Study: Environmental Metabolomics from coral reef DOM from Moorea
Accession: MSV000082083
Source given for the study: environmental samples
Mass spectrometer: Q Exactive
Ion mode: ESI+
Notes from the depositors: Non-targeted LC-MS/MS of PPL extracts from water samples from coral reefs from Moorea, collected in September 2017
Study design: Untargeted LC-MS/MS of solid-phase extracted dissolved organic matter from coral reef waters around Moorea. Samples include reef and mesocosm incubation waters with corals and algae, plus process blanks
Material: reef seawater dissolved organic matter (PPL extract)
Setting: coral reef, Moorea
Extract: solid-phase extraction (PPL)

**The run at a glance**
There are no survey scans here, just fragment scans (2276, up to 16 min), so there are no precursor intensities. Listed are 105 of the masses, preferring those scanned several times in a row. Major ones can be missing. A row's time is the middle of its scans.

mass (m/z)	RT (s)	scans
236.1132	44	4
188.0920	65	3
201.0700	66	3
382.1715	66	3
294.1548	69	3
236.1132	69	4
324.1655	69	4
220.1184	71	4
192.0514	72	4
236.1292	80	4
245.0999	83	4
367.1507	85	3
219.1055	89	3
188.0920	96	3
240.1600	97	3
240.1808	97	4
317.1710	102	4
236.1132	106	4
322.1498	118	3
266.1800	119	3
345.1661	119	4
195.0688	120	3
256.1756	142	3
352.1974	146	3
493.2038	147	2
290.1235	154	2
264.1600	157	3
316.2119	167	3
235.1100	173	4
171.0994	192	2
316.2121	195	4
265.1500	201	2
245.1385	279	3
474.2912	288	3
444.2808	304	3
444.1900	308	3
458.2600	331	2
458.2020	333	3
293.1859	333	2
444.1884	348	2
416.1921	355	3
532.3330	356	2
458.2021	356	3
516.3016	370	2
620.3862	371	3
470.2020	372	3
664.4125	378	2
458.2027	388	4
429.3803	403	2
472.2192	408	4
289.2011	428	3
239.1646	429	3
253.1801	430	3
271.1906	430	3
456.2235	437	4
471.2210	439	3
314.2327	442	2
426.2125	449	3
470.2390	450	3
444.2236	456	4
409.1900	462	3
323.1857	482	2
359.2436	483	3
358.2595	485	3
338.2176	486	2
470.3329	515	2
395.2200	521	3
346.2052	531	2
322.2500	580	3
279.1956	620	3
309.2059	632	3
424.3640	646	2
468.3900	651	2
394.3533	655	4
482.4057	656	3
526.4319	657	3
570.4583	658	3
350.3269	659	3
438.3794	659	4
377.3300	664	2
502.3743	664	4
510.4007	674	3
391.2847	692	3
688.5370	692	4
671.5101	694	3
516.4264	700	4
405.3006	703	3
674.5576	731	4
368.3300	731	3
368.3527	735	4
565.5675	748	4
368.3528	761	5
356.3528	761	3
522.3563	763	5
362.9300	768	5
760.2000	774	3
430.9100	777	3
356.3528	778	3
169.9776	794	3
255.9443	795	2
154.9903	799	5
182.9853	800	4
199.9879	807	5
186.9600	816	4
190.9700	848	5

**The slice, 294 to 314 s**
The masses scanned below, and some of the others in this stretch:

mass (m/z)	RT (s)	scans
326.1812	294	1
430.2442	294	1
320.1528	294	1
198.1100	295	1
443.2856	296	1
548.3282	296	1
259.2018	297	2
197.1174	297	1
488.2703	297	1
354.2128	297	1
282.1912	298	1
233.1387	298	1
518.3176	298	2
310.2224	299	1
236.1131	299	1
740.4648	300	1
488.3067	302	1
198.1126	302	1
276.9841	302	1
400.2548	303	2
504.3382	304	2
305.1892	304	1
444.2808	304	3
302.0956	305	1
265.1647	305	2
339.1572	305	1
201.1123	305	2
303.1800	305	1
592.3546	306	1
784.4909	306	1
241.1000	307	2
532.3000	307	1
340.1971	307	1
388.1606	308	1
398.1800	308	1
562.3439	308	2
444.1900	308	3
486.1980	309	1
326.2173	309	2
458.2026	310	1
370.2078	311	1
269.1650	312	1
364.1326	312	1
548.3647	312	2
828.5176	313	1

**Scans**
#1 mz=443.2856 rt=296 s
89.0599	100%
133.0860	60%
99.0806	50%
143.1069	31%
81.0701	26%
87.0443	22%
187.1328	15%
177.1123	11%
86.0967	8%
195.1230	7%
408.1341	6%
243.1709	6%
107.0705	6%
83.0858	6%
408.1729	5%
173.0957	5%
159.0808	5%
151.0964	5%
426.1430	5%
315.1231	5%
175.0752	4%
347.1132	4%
C20H43O10+; most likely C20H42O10 as [M+H]+. No structure assigned.
Candidates for C20H42O10 [M+H]+, with the chance of each:
  CCC(CO)(COCCOCCOCCO)COCCOCCOCCOCCO (in silico): 0.08
  CCC(COCCOCCO)(COCCOCCO)COCCOCCOCCO: 0.07
  CCC(O)COCCOCCOCCOCCOCCOCCOCCOCCO: 0.04
  OCCOCCOCCOCCOCCCCC(O)COCCOCCOCCO (in silico): 0.03
  something else: 0.78
Peaks:
  81.0701 C6H9+
  83.0858 C6H11+
  87.0443 C4H7O2+
  89.0599 C4H9O2+
  99.0806 C6H11O+
  107.0705 C4H11O3+
  133.0860 C6H13O3+
  143.1069 C8H15O2+
  151.0964 C6H15O4+
  159.0808 C11H11O+
  173.0957 C12H13O+
  175.0752 C11H11O2+
  177.1123 C8H17O4+
  187.1328 C10H19O3+
  195.1230 C8H19O5+

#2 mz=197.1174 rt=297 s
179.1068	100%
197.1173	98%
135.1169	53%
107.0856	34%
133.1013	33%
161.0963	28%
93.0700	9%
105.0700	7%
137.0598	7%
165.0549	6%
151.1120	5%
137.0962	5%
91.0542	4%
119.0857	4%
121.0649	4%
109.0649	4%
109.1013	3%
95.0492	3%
[M+H]+, C11H16O3, CC1(C)CC(O)CC2(C)OC(=O)C=C12, Loliolide [level 2] Stereochemistry is not determined. (Benzofurans).
Peaks:
  91.0542 C7H7+
  93.0700 C7H9+
  95.0492 C6H7O+
  105.0700 C8H9+
  107.0856 C8H11+
  109.0649 C7H9O+
  109.1013 C8H13+
  119.0857 C9H11+
  121.0649 C8H9O+
  133.1013 C10H13+
  135.1169 C10H15+
  137.0598 C8H9O2+
  137.0962 C9H13O+
  151.1120 C10H15O+
  161.0963 C11H13O+
  179.1068 C11H15O2+
  197.1173 C11H17O3+ precursor

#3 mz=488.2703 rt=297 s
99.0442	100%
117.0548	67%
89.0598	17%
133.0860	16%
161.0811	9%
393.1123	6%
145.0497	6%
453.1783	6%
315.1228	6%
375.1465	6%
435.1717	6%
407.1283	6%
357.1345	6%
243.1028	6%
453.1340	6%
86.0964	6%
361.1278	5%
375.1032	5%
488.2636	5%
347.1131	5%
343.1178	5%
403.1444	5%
C20H42NO12+; most likely C20H38O12 as [M+NH4]+. No structure assigned.
Candidates for C20H38O12 [M+NH4]+, with the chance of each:
  O=C(O)CCOCCOCCOCCOCCOCCOCCOCCOCCC(=O)O: 0.16
  something else: 0.84
Peaks:
  89.0598 C4H9O2+
  99.0442 C5H7O2+
  117.0548 C5H9O3+
  133.0860 C6H13O3+
  145.0497 C6H9O4+
  161.0811 C7H13O4+
  243.1028 C15H15O3+

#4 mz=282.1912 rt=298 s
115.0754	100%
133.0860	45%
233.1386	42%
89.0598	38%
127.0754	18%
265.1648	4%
C12H28NO6+; most likely C12H24O6 as [M+NH4]+. No structure assigned.
Peaks:
  89.0598 C4H9O2+
  115.0754 C6H11O2+
  127.0754 C7H11O2+
  133.0860 C6H13O3+
  233.1386 C11H21O5+
  265.1648 C12H25O6+

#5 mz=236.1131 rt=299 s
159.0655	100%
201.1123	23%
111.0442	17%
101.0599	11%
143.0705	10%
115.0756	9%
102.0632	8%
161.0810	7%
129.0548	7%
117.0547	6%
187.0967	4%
C9H18NO6+; most likely C9H14O6 as [M+NH4]+. No structure assigned.
Candidates for C9H14O6 [M+NH4]+, with the chance of each:
  triacetin, CC(=O)OCC(COC(C)=O)OC(C)=O: 0.24
  1,1-diacetyloxypropan-2-yl acetate, CC(=O)OC(C)C(OC(C)=O)OC(C)=O: 0.09
  6-(acetyloxymethoxy)-6-oxohexanoic acid, CC(=O)OCOC(=O)CCCCC(=O)O: 0.09
  3,3-diacetyloxypropyl acetate, CC(=O)OCCC(OC(C)=O)OC(C)=O: 0.05
  something else: 0.53
Peaks:
  101.0599 C5H9O2+
  111.0442 C6H7O2+
  115.0756 C6H11O2+
  117.0547 C5H9O3+
  129.0548 C6H9O3+
  143.0705 C7H11O3+
  159.0655 C7H11O4+
  161.0810 C7H13O4+

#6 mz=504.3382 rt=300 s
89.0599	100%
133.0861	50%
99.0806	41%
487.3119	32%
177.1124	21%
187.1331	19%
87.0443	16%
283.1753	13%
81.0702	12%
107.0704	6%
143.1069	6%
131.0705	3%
C22H50NO11+; most likely C22H46O11 as [M+NH4]+. No structure assigned. Likely class: Organooxygen compounds.
Peaks:
  81.0702 C6H9+
  87.0443 C4H7O2+
  89.0599 C4H9O2+
  99.0806 C6H11O+
  107.0704 C4H11O3+
  133.0861 C6H13O3+
  143.1069 C8H15O2+
  177.1124 C8H17O4+
  187.1331 C10H19O3+
  283.1753 C12H27O7+
  487.3119 C22H47O11+

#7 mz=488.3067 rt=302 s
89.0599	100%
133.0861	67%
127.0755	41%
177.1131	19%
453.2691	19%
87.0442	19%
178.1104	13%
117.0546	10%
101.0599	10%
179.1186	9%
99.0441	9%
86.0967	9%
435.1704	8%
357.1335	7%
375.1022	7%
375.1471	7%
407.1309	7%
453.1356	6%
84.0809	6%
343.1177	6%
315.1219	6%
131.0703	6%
C21H46NO11+; most likely C21H42O11 as [M+NH4]+. No structure assigned.
Peaks:
  87.0442 C4H7O2+
  89.0599 C4H9O2+
  99.0441 C5H7O2+
  101.0599 C5H9O2+
  117.0546 C5H9O3+
  127.0755 C7H11O2+
  131.0703 C6H11O3+
  133.0861 C6H13O3+
  177.1131 C8H17O4+
  453.2691 C21H41O10+

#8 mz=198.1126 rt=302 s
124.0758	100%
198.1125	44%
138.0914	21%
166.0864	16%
C10H16NO3+; most likely C10H15NO3 as [M+H]+. No structure assigned.
Peaks:
  124.0758 C7H10NO+
  138.0914 C8H12NO+
  166.0864 C9H12NO2+
  198.1125 C10H16NO3+ precursor

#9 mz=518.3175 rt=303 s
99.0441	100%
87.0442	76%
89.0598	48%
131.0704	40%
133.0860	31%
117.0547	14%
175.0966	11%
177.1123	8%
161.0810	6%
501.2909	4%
C22H48NO12+; most likely C22H44O12 as [M+NH4]+. No structure assigned. Likely class: Carboxylic acids and derivatives.
Candidates for C22H44O12 [M+NH4]+, with the chance of each:
  COC(=O)CCOCCOCCOCCOCCOCCOCCOCCOCCOCCO: 0.47
  COCCOCCOCCOCCOCCOCCOCCOCCOCCOCCC(=O)O: 0.04
  something else: 0.49
Peaks:
  87.0442 C4H7O2+
  89.0598 C4H9O2+
  99.0441 C5H7O2+
  117.0547 C5H9O3+
  131.0704 C6H11O3+
  133.0860 C6H13O3+
  161.0810 C7H13O4+
  175.0966 C8H15O4+
  177.1123 C8H17O4+

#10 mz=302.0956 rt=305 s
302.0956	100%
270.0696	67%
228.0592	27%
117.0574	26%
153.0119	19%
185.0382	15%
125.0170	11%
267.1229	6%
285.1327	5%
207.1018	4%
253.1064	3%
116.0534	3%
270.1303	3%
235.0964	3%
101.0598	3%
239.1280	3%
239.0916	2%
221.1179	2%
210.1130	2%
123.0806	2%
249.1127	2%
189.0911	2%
C15H16N3O2S+; most likely C15H15N3O2S as [M+H]+. No structure assigned.
Peaks:
  116.0534 C5H10NS+
  117.0574 C8H7N+•
  125.0170 C5H5N2S+
  153.0119 C6H5N2OS+
  185.0382 C7H9N2O2S+
  228.0592 C12H10N3S+
  270.0696 C14H12N3OS+
  302.0956 C15H16N3O2S+ precursor

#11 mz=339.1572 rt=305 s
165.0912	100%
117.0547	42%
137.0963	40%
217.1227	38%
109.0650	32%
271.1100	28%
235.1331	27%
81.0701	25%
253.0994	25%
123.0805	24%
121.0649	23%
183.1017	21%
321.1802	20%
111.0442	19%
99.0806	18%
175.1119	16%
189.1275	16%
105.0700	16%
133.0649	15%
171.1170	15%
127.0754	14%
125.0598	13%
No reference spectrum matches. Ranked ion formulas (unconfirmed): C14H28O7P+ 0.24; C19H24NaO4+ 0.17. Small ions: 171.1170 C13H15+, 165.0912 C10H13O2+, 137.0963 C9H13O+, 127.0754 C7H11O2+, 125.0598 C7H9O2+, 123.0805 C8H11O+, 121.0649 C8H9O+, 117.0547 C5H9O3+, 111.0442 C6H7O2+, 109.0650 C7H9O+, 105.0700 C8H9+, 99.0806 C6H11O+, 81.0701 C6H9+.

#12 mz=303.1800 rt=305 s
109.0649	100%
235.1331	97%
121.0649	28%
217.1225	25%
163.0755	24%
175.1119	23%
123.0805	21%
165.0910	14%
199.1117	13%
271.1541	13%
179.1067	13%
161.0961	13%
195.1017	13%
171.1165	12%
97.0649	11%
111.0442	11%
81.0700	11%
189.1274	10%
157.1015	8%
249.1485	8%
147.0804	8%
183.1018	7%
C15H27O6+; most likely C15H26O6 as [M+H]+. No structure assigned.
Peaks:
  81.0700 C6H9+
  97.0649 C6H9O+
  109.0649 C7H9O+
  111.0442 C6H7O2+
  121.0649 C8H9O+
  123.0805 C8H11O+
  147.0804 C10H11O+
  157.1015 C12H13+
  161.0961 C11H13O+
  163.0755 C10H11O2+
  165.0910 C10H13O2+
  171.1165 C13H15+
  175.1119 C12H15O+
  183.1018 C10H15O3+
  189.1274 C13H17O+
  199.1117 C14H15O+
  217.1225 C14H17O2+
  235.1331 C14H19O3+
  249.1485 C15H21O3+
  271.1541 C14H23O5+

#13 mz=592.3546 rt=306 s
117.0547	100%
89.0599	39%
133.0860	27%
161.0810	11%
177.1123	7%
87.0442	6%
[M+NH4]+ of C25H50O14, probably COC(=O)COCCOCCOCCOCCOCCOCCOCCOCCOCCOCCOCCO. Likely class: Carboxylic acids and derivatives.
Candidates for C25H50O14 [M+NH4]+, with the chance of each:
  COC(=O)COCCOCCOCCOCCOCCOCCOCCOCCOCCOCCOCCO: 0.74
  something else: 0.26
Peaks:
  87.0442 C4H7O2+
  89.0599 C4H9O2+ from *CCOCCO
  117.0547 C5H9O3+
  133.0860 C6H13O3+ from *CCOCCOCCO
  161.0810 C7H13O4+
  177.1123 C8H17O4+ from *CCOCCOCCOCCO

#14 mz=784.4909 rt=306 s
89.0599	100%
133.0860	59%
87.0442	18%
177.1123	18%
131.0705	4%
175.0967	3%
[M+NH4]+ of C34H70O18, probably HO-PEG17-OH, OCCOCCOCCOCCOCCOCCOCCOCCOCCOCCOCCOCCOCCOCCOCCOCCOCCO. Likely class: Organooxygen compounds.
Candidates for C34H70O18 [M+NH4]+, with the chance of each:
  HO-PEG17-OH, OCCOCCOCCOCCOCCOCCOCCOCCOCCOCCOCCOCCOCCOCCOCCOCCOCCO: 0.87
  something else: 0.13
Peaks:
  87.0442 C4H7O2+
  89.0599 C4H9O2+ from *CCOCCO
  131.0705 C6H11O3+
  133.0860 C6H13O3+ from *CCOCCOCCO
  177.1123 C8H17O4+ from *CCOCCOCCOCCO

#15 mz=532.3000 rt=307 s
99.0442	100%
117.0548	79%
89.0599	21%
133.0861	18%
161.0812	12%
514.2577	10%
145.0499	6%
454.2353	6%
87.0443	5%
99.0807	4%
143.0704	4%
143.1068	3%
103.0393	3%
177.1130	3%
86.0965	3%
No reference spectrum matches. Formula: undetermined. Small ions: 161.0812 C7H13O4+, 145.0499 C6H9O4+, 133.0861 C6H13O3+, 117.0548 C5H9O3+, 99.0442 C5H7O2+, 89.0599 C4H9O2+. Often a marker: 133.0861 (polyethylene glycol unit), 89.0599 (polyethylene glycol unit); isomers are possible.

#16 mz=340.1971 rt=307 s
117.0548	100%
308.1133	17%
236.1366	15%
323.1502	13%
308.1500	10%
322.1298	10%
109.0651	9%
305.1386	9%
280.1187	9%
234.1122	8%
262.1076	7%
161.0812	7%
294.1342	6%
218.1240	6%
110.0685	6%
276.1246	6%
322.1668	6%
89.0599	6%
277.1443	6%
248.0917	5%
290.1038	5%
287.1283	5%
Ion formula probably C14H30NO8+.
Peaks:
  89.0599 C4H9O2+
  109.0651 C7H9O+
  117.0548 C5H9O3+
  161.0812 C7H13O4+

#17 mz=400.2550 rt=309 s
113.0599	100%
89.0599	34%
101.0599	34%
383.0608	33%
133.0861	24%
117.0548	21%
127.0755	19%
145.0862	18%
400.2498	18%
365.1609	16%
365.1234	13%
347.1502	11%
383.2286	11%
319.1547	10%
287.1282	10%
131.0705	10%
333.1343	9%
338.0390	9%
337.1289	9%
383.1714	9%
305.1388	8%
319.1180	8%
C17H38NO9+; most likely C17H34O9 as [M+NH4]+. No structure assigned. This scan alone may not settle the call.
Peaks:
  89.0599 C4H9O2+
  101.0599 C5H9O2+
  113.0599 C6H9O2+
  117.0548 C5H9O3+
  127.0755 C7H11O2+
  131.0705 C6H11O3+
  133.0861 C6H13O3+
  145.0862 C7H13O3+
  383.2286 C17H35O9+

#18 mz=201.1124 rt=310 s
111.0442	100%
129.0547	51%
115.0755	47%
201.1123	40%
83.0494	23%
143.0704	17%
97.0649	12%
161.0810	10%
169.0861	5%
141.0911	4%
Composition C10H17O4+; not identified further.
Peaks:
  83.0494 C5H7O+
  97.0649 C6H9O+
  111.0442 C6H7O2+
  115.0755 C6H11O2+
  129.0547 C6H9O3+
  143.0704 C7H11O3+
  161.0810 C7H13O4+
  169.0861 C9H13O3+
  201.1123 C10H17O4+ precursor

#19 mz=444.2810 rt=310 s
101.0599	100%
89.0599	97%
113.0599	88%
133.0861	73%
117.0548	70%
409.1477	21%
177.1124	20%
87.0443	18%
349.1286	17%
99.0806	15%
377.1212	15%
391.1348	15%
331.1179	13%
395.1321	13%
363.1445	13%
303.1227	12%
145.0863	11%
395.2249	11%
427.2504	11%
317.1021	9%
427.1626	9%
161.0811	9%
[M+NH4]+ of C19H38O10; a weak lead is CCOC(=O)CCOCCOCCOCCOCCOCCOCCOCCO or something close to it.
Candidates for C19H38O10 [M+NH4]+, with the chance of each:
  CCOC(=O)CCOCCOCCOCCOCCOCCOCCOCCO: 0.22
  COCCOCCOCCOCCOCCOCCOCCOCCC(=O)OC: 0.03
  something else: 0.75
Peaks:
  87.0443 C4H7O2+
  89.0599 C4H9O2+
  99.0806 C6H11O+
  101.0599 C5H9O2+
  113.0599 C6H9O2+
  117.0548 C5H9O3+
  133.0861 C6H13O3+
  145.0863 C7H13O3+
  161.0811 C7H13O4+
  177.1124 C8H17O4+

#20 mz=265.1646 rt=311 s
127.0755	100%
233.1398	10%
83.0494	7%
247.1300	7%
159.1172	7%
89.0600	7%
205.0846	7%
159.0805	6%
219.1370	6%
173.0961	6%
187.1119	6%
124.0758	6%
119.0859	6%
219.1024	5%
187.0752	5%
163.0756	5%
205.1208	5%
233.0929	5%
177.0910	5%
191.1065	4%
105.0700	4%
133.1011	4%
C12H25O6+; most likely C12H24O6 as [M+H]+. No structure assigned.
Peaks:
  83.0494 C5H7O+
  89.0600 C4H9O2+
  105.0700 C8H9+
  119.0859 C9H11+
  127.0755 C7H11O2+
  133.1011 C10H13+
  163.0756 C10H11O2+
  177.0910 C11H13O2+

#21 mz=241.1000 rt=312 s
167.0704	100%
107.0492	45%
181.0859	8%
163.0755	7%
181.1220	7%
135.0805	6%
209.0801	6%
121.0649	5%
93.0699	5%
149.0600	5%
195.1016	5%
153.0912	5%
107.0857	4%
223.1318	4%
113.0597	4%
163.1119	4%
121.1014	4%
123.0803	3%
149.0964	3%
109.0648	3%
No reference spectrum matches. Formula: undetermined. Small ions: 135.0805 C9H11O+, 121.0649 C8H9O+, 107.0492 C7H7O+.

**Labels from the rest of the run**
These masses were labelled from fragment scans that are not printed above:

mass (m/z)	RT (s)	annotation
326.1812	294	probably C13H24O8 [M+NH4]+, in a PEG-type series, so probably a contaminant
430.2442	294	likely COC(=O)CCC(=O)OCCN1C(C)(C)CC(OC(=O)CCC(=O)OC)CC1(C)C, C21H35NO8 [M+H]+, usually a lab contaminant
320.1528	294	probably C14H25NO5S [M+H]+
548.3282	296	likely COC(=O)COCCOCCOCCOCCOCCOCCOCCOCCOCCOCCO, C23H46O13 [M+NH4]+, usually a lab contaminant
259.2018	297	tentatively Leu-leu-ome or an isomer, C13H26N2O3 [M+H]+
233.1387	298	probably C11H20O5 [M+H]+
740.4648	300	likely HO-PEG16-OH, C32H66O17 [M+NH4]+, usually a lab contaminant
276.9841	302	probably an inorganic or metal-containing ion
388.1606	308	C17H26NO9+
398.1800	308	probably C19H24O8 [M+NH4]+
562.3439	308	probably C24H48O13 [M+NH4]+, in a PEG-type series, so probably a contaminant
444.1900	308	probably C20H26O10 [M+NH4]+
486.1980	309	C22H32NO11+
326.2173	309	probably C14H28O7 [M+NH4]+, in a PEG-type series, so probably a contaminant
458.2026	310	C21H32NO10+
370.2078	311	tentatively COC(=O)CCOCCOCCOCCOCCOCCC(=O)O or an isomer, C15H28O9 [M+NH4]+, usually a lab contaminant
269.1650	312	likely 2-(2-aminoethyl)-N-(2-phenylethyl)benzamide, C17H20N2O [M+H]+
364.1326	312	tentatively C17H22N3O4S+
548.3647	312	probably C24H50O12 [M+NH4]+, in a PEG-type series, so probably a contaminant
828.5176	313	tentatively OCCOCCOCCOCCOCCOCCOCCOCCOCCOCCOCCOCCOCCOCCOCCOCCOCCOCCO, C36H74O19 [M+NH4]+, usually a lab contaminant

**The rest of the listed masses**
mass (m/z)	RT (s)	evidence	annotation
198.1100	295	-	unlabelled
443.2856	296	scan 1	probably C20H42O10 [M+H]+
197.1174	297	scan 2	putatively Loliolide, C11H16O3 [M+H]+
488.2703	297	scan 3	probably C20H38O12 [M+NH4]+
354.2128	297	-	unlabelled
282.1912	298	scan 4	probably C12H24O6 [M+NH4]+, in a PEG-type series, so probably a contaminant
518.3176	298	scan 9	probably C22H44O12 [M+NH4]+, in a PEG-type series, so probably a contaminant
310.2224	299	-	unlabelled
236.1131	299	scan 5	probably C9H14O6 [M+NH4]+
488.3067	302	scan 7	probably C21H42O11 [M+NH4]+, in a PEG-type series, so probably a contaminant
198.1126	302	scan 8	probably C10H15NO3 [M+H]+
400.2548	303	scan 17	probably C17H34O9 [M+NH4]+, in a PEG-type series, so probably a contaminant
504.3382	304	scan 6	probably C22H46O11 [M+NH4]+, in a PEG-type series, so probably a contaminant
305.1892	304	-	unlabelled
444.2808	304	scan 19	tentatively CCOC(=O)CCOCCOCCOCCOCCOCCOCCOCCO or an isomer, C19H38O10 [M+NH4]+, usually a lab contaminant
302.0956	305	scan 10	probably C15H15N3O2S [M+H]+
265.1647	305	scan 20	probably C12H24O6 [M+H]+
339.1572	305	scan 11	unlabelled
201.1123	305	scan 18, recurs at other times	C10H17O4+ (perhaps background, or a peak's tail)
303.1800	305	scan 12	probably C15H26O6 [M+H]+
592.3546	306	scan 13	likely COC(=O)COCCOCCOCCOCCOCCOCCOCCOCCOCCOCCOCCO, C25H50O14 [M+NH4]+, usually a lab contaminant
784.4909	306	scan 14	likely HO-PEG17-OH, C34H70O18 [M+NH4]+, usually a lab contaminant
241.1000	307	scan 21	unlabelled
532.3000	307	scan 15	unlabelled
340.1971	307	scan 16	tentatively C14H30NO8+